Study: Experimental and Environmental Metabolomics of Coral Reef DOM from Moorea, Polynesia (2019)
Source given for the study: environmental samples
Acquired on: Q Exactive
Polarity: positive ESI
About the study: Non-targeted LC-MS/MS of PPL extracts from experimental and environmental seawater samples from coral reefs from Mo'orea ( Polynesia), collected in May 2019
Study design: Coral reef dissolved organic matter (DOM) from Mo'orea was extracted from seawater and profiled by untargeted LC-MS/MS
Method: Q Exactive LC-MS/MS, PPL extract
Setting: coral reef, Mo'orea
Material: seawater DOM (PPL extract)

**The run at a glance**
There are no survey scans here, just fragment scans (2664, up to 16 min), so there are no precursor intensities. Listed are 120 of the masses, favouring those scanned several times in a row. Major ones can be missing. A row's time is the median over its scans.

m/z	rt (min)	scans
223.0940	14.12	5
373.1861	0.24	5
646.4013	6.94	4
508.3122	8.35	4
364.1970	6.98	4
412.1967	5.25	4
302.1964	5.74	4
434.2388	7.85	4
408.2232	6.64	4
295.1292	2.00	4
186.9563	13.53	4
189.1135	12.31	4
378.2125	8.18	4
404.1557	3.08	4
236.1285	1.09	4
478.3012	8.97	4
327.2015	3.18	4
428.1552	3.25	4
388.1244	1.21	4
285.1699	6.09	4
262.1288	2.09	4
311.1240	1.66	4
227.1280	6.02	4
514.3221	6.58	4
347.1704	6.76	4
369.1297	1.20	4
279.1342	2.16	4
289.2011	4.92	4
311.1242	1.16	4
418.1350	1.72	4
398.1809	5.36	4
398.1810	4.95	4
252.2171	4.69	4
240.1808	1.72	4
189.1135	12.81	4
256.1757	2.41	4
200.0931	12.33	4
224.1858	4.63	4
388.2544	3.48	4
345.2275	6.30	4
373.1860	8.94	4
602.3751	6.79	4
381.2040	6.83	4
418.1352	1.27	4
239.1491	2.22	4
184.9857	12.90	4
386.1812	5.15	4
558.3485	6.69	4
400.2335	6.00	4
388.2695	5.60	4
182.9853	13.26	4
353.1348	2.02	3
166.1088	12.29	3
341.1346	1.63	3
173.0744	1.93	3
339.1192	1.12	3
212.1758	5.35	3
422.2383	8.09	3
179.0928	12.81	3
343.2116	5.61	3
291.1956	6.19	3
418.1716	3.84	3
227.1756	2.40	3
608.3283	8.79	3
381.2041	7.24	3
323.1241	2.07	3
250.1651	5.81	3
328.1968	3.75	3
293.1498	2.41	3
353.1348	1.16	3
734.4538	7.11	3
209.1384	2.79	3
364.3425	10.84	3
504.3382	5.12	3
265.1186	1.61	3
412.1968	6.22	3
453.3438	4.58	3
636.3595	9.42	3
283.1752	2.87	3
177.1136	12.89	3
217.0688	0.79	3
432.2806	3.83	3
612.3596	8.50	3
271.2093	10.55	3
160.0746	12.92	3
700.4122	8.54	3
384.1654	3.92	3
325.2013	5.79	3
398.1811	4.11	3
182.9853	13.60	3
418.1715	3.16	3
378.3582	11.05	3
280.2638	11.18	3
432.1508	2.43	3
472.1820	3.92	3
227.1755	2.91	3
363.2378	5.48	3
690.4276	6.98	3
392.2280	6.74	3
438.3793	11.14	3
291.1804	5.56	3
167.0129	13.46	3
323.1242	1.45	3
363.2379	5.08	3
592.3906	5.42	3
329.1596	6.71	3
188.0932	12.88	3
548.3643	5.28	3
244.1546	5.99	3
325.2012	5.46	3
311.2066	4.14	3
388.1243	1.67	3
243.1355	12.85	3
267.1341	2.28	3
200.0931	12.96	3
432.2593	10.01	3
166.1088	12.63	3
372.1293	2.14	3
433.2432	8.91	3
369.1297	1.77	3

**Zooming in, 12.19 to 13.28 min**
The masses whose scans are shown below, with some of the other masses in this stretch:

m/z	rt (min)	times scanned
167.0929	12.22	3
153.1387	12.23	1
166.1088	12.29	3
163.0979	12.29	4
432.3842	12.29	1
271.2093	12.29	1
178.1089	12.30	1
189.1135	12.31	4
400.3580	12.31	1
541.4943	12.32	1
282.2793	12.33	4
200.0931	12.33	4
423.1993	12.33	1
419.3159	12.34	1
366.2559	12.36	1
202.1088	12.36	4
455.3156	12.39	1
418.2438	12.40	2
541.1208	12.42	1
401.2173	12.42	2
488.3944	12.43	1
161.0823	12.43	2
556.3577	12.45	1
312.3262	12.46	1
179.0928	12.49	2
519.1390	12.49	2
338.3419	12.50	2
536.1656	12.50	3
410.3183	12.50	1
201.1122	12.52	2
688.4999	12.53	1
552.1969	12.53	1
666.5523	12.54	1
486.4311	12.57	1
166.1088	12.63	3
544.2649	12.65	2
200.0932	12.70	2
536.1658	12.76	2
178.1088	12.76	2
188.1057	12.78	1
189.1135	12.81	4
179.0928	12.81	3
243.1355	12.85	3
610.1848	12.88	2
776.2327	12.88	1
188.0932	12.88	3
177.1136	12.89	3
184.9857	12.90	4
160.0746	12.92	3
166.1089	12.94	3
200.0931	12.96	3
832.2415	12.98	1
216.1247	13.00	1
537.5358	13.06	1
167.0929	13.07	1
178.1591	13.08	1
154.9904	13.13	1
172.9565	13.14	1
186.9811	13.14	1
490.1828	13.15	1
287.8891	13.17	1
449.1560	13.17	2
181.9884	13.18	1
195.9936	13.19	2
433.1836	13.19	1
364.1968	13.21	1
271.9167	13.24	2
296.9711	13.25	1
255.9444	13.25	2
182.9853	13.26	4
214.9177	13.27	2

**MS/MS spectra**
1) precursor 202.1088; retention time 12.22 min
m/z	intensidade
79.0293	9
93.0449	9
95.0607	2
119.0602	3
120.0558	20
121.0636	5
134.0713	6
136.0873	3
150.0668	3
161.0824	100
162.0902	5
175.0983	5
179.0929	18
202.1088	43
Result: Ion formula C10H12N5+; adduct and structure open. Confidence 0.99.

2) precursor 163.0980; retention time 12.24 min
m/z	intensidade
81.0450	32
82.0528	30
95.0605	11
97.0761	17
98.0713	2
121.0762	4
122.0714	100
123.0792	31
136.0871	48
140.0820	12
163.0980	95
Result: Ion formula C8H11N4+; adduct and structure open. Confidence 1.00.

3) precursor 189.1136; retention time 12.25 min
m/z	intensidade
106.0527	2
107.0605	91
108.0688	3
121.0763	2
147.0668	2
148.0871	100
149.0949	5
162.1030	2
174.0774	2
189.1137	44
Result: Ion formula C10H13N4+; adduct and structure open. Confidence 0.99.

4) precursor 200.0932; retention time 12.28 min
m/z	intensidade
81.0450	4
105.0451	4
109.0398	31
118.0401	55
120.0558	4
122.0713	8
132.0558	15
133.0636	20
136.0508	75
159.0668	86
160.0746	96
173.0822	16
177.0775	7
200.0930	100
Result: Ion formula C10H10N5+; adduct and structure open. Confidence 0.93.

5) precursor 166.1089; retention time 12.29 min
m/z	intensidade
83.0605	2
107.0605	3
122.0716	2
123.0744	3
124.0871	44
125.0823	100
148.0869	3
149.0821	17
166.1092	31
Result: Ion formula C7H12N5+; adduct and structure open. Confidence 1.00.

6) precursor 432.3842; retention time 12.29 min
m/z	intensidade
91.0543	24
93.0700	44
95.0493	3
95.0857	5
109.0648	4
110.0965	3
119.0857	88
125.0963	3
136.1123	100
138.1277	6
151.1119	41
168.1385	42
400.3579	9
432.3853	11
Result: Ion formula C28H50NO2+; adduct and structure open. Confidence 1.00.

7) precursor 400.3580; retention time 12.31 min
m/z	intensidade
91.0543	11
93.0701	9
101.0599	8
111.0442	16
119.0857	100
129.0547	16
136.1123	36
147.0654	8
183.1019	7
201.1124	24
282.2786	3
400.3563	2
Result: Ion C27H46NO+, likely [M+H]+ of C27H45NO; structure open. Confidence 0.81.

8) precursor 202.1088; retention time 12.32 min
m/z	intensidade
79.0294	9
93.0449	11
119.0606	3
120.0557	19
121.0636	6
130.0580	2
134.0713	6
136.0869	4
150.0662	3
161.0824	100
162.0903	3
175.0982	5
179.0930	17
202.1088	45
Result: Ion formula C10H12N5+; adduct and structure open. Confidence 0.99.

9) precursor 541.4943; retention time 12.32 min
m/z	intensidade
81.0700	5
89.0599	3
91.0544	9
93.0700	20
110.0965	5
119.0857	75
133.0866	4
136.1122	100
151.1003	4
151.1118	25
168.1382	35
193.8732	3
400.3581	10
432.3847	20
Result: Formula only (level 4): ion C32H65N2O4+; adduct uncertain.

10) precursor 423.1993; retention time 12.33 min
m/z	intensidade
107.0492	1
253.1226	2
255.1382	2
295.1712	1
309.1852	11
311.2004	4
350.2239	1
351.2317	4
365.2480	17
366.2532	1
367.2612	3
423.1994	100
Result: Ion formula C20H32NaO8+; adduct and structure open. Another ion of the same compound would help confirm this.

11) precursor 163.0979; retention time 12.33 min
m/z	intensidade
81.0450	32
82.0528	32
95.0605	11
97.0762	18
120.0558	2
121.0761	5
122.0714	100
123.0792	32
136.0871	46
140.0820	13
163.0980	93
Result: Ion formula C8H11N4+; adduct and structure open. Confidence 1.00.

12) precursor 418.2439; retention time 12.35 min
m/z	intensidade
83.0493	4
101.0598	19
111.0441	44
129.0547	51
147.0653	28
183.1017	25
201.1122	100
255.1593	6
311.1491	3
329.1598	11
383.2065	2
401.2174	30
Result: C20H32O8, [M+NH4]+: (AA-BD)2 cylic or an isomer (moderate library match). O=C1CCCCC(=O)OCCCCOC(=O)CCCCC(=O)OCCCCO1

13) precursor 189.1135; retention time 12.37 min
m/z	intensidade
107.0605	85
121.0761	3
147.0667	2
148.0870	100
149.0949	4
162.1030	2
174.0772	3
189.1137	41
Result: Ion formula C10H13N4+; adduct and structure open. Confidence 0.99.

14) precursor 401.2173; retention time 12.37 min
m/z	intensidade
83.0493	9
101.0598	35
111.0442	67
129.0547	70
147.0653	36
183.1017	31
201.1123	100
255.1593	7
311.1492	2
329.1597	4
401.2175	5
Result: Ion formula C20H33O8+; adduct and structure open. Confidence 1.00. Likely class: Carboxylic acids and derivatives.

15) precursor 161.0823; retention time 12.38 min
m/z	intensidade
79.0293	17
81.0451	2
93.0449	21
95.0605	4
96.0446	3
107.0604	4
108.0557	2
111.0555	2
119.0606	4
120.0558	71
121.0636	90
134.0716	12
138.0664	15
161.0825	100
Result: Ion formula C8H9N4+; adduct and structure open. Confidence 1.00.

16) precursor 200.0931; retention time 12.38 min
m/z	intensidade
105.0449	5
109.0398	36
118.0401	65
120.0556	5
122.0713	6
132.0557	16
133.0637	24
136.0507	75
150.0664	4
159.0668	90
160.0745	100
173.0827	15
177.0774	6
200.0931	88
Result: Ion formula C10H10N5+; adduct and structure open. Confidence 0.93.

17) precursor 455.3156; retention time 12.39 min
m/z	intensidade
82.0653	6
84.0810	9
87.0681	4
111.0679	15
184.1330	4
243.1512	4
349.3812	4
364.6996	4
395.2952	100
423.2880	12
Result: Neutral losses: C2H4O2 to 395.2952. By mass alone: 84.0810 C5H10N+, 82.0653 C5H8N+.

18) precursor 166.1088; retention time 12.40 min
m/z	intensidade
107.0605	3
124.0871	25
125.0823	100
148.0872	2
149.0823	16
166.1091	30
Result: Ion formula C7H12N5+; adduct and structure open. Confidence 1.00.

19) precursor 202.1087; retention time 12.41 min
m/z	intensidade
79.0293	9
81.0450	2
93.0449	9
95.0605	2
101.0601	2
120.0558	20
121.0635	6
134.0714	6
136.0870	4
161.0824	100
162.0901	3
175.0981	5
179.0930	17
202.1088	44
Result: Ion formula C10H12N5+; adduct and structure open. Confidence 0.99.

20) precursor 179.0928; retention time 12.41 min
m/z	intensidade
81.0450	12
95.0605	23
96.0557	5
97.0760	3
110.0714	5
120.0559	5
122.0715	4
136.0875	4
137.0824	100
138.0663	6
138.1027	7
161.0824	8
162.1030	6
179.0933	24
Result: Ion formula C8H11N4O+; adduct and structure open. Confidence 0.96.

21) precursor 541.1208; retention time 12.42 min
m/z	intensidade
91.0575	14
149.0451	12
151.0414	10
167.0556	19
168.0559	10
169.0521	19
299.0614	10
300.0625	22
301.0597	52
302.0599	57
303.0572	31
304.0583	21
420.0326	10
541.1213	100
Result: By mass alone: 168.0559 C10H6N3+, 149.0451 C5H9O5+.

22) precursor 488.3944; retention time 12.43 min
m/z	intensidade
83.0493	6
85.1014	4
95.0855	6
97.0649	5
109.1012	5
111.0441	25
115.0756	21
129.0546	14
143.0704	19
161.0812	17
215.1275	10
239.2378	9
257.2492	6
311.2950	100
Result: Ion C27H54NO6+, likely [M+NH4]+ of C27H50O6; structure open. Confidence 0.99. Likely class: Fatty Acyls.

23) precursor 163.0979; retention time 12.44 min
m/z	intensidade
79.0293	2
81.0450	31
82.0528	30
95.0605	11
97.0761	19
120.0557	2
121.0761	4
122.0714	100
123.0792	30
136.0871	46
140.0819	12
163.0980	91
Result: Ion formula C8H11N4+; adduct and structure open. Confidence 1.00.

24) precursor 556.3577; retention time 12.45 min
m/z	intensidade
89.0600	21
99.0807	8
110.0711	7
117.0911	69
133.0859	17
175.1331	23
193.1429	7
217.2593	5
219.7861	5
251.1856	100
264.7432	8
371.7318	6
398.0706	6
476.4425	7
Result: By mass alone: 133.0859 C6H13O3+, 117.0911 C6H13O2+, 110.0711 C5H8N3+, 99.0807 C6H11O+, 89.0600 C4H9O2+.

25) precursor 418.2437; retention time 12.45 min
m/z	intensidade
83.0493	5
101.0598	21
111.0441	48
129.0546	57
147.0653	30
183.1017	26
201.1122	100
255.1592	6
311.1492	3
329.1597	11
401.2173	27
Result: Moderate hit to (AA-BD)2 cylic, O=C1CCCCC(=O)OCCCCOC(=O)CCCCC(=O)OCCCCO1; C20H32O8 as [M+NH4]+. The formula is firmer than the structure.

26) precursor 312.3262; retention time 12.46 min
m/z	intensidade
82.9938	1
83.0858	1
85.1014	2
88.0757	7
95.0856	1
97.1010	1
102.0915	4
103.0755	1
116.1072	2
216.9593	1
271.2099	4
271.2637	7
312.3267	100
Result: Ion C20H42NO+, likely [M+H]+ of C20H41NO; structure open. Confidence 0.92. Likely class: Fatty Acyls.
Candidates for C20H41NO [M+H]+, with the chance of each:
  Icosanamide, CCCCCCCCCCCCCCCCCCCC(N)=O 42%
  not listed 58%

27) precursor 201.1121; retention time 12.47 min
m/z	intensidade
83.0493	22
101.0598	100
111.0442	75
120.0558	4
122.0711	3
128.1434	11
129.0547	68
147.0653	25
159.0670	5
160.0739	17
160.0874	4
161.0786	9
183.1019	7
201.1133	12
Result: Ion formula C10H17O4+; adduct and structure open. Possibly formed in the source. Confidence 1.00.

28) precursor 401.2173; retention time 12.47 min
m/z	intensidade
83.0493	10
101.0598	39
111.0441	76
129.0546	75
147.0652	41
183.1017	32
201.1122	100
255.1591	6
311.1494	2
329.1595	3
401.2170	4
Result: Ion formula C20H33O8+; adduct and structure open. Confidence 1.00. Likely class: Carboxylic acids and derivatives.

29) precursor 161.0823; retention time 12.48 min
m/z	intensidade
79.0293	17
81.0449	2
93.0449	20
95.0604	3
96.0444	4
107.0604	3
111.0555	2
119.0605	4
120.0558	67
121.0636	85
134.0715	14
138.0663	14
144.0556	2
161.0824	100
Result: Ion formula C8H9N4+; adduct and structure open. Confidence 1.00.

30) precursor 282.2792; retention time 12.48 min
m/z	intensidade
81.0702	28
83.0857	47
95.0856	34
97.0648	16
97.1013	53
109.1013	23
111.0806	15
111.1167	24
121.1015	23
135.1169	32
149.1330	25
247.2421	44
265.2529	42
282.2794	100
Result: FA 18:1 amide, C18H35NO, [M+H]+ (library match). The chain is known only by its carbons and double bonds. Class: fatty acid amide.

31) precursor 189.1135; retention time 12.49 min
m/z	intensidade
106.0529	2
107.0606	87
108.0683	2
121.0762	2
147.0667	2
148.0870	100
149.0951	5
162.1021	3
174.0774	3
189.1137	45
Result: Ion formula C10H13N4+; adduct and structure open. Confidence 0.99.

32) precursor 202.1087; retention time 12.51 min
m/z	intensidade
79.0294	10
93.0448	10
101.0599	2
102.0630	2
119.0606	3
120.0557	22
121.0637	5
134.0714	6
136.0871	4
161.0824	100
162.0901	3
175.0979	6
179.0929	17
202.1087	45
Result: Ion formula C10H12N5+; adduct and structure open. Confidence 0.99.

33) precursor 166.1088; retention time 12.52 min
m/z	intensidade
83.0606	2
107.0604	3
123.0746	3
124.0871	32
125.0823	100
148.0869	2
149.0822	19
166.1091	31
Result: Ion formula C7H12N5+; adduct and structure open. Confidence 1.00.

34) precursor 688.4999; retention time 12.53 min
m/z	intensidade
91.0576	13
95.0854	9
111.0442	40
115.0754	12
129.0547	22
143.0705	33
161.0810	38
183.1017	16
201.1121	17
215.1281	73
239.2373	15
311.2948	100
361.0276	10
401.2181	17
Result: Ion C37H70NO10+, likely [M+NH4]+ of C37H66O10; structure open. Confidence 0.96.

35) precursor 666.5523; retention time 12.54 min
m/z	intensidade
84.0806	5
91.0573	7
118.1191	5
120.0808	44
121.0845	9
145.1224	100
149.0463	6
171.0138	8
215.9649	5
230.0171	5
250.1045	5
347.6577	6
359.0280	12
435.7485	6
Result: By mass alone: 145.1224 C8H17O2+, 120.0808 C8H10N+, 84.0806 C5H10N+. Tentative formulas, best first: C36H76NO9+, score 0.53.

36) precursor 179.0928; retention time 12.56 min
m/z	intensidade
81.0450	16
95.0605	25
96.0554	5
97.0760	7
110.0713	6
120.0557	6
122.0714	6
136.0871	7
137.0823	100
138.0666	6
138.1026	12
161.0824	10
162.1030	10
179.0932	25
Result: Ion formula C8H11N4O+; adduct and structure open. Confidence 0.96.

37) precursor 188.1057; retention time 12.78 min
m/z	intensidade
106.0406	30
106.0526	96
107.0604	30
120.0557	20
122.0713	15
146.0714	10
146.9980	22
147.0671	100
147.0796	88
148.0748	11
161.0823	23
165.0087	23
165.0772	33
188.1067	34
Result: By mass alone: 161.0823 C8H9N4+, 147.0671 C7H7N4+, 146.0714 C8H8N3+, 122.0713 C6H8N3+, 120.0557 C6H6N3+.

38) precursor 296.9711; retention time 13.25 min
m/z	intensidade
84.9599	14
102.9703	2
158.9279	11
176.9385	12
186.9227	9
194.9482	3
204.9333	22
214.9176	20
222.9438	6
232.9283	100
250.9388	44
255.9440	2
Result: Reads as inorganic or metal-containing ion. Confidence 0.80.

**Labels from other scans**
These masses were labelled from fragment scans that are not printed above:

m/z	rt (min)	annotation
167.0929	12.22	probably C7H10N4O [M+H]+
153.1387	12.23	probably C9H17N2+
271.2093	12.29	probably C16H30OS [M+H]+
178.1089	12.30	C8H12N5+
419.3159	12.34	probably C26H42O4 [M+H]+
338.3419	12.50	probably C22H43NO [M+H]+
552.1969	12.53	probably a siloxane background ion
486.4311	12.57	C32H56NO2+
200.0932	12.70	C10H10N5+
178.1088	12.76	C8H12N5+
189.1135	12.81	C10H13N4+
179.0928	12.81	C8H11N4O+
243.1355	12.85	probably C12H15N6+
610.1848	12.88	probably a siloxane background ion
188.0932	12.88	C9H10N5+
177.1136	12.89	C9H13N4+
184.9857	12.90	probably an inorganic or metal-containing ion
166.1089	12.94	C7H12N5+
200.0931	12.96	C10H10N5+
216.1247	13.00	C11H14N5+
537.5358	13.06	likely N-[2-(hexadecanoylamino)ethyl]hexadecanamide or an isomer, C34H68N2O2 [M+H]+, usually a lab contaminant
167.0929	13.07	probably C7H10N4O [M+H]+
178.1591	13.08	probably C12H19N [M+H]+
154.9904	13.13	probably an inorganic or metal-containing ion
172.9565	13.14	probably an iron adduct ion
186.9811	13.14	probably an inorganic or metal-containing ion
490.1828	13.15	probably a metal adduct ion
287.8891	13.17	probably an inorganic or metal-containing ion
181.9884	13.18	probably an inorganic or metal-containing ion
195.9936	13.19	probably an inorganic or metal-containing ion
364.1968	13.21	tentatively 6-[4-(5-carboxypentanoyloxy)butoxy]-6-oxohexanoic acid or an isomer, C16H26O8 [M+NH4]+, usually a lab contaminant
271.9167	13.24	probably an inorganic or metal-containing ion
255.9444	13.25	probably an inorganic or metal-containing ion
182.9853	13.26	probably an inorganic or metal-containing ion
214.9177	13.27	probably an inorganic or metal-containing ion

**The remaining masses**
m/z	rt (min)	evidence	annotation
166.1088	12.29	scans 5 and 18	C7H12N5+
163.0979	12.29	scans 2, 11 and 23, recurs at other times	C8H11N4+ (perhaps background, or a peak's tail)
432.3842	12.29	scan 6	C28H50NO2+
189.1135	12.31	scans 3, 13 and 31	C10H13N4+
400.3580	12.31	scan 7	probably C27H45NO [M+H]+
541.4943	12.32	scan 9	C32H65N2O4+
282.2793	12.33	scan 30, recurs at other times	putatively FA 18:1 amide, C18H35NO [M+H]+, usually a lab contaminant (perhaps background, or a peak's tail)
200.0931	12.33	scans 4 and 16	C10H10N5+
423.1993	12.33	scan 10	probably C20H32NaO8+
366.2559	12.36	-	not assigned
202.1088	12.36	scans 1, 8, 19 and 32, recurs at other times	C10H12N5+ (perhaps background, or a peak's tail)
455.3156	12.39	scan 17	not assigned
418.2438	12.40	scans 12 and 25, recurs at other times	tentatively (AA-BD)2 cylic or an isomer, C20H32O8 [M+NH4]+, usually a lab contaminant (perhaps background, or a peak's tail)
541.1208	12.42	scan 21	not assigned
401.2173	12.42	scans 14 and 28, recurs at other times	C20H33O8+ (perhaps background, or a peak's tail)
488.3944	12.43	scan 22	probably C27H50O6 [M+NH4]+
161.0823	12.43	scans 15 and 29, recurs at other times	C8H9N4+ (perhaps background, or a peak's tail)
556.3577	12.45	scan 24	not assigned
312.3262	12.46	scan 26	probably C20H41NO [M+H]+
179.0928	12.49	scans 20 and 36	C8H11N4O+
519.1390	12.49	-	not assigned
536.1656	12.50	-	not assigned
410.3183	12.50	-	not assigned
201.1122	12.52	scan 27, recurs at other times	C10H17O4+ (perhaps background, or a peak's tail)
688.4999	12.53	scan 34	probably C37H66O10 [M+NH4]+
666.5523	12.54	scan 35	not assigned
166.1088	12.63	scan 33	C7H12N5+
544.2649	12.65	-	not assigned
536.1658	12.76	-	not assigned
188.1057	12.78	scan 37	not assigned
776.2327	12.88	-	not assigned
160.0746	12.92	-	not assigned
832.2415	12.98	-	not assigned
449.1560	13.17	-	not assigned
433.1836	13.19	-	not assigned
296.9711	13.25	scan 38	probably an inorganic or metal-containing ion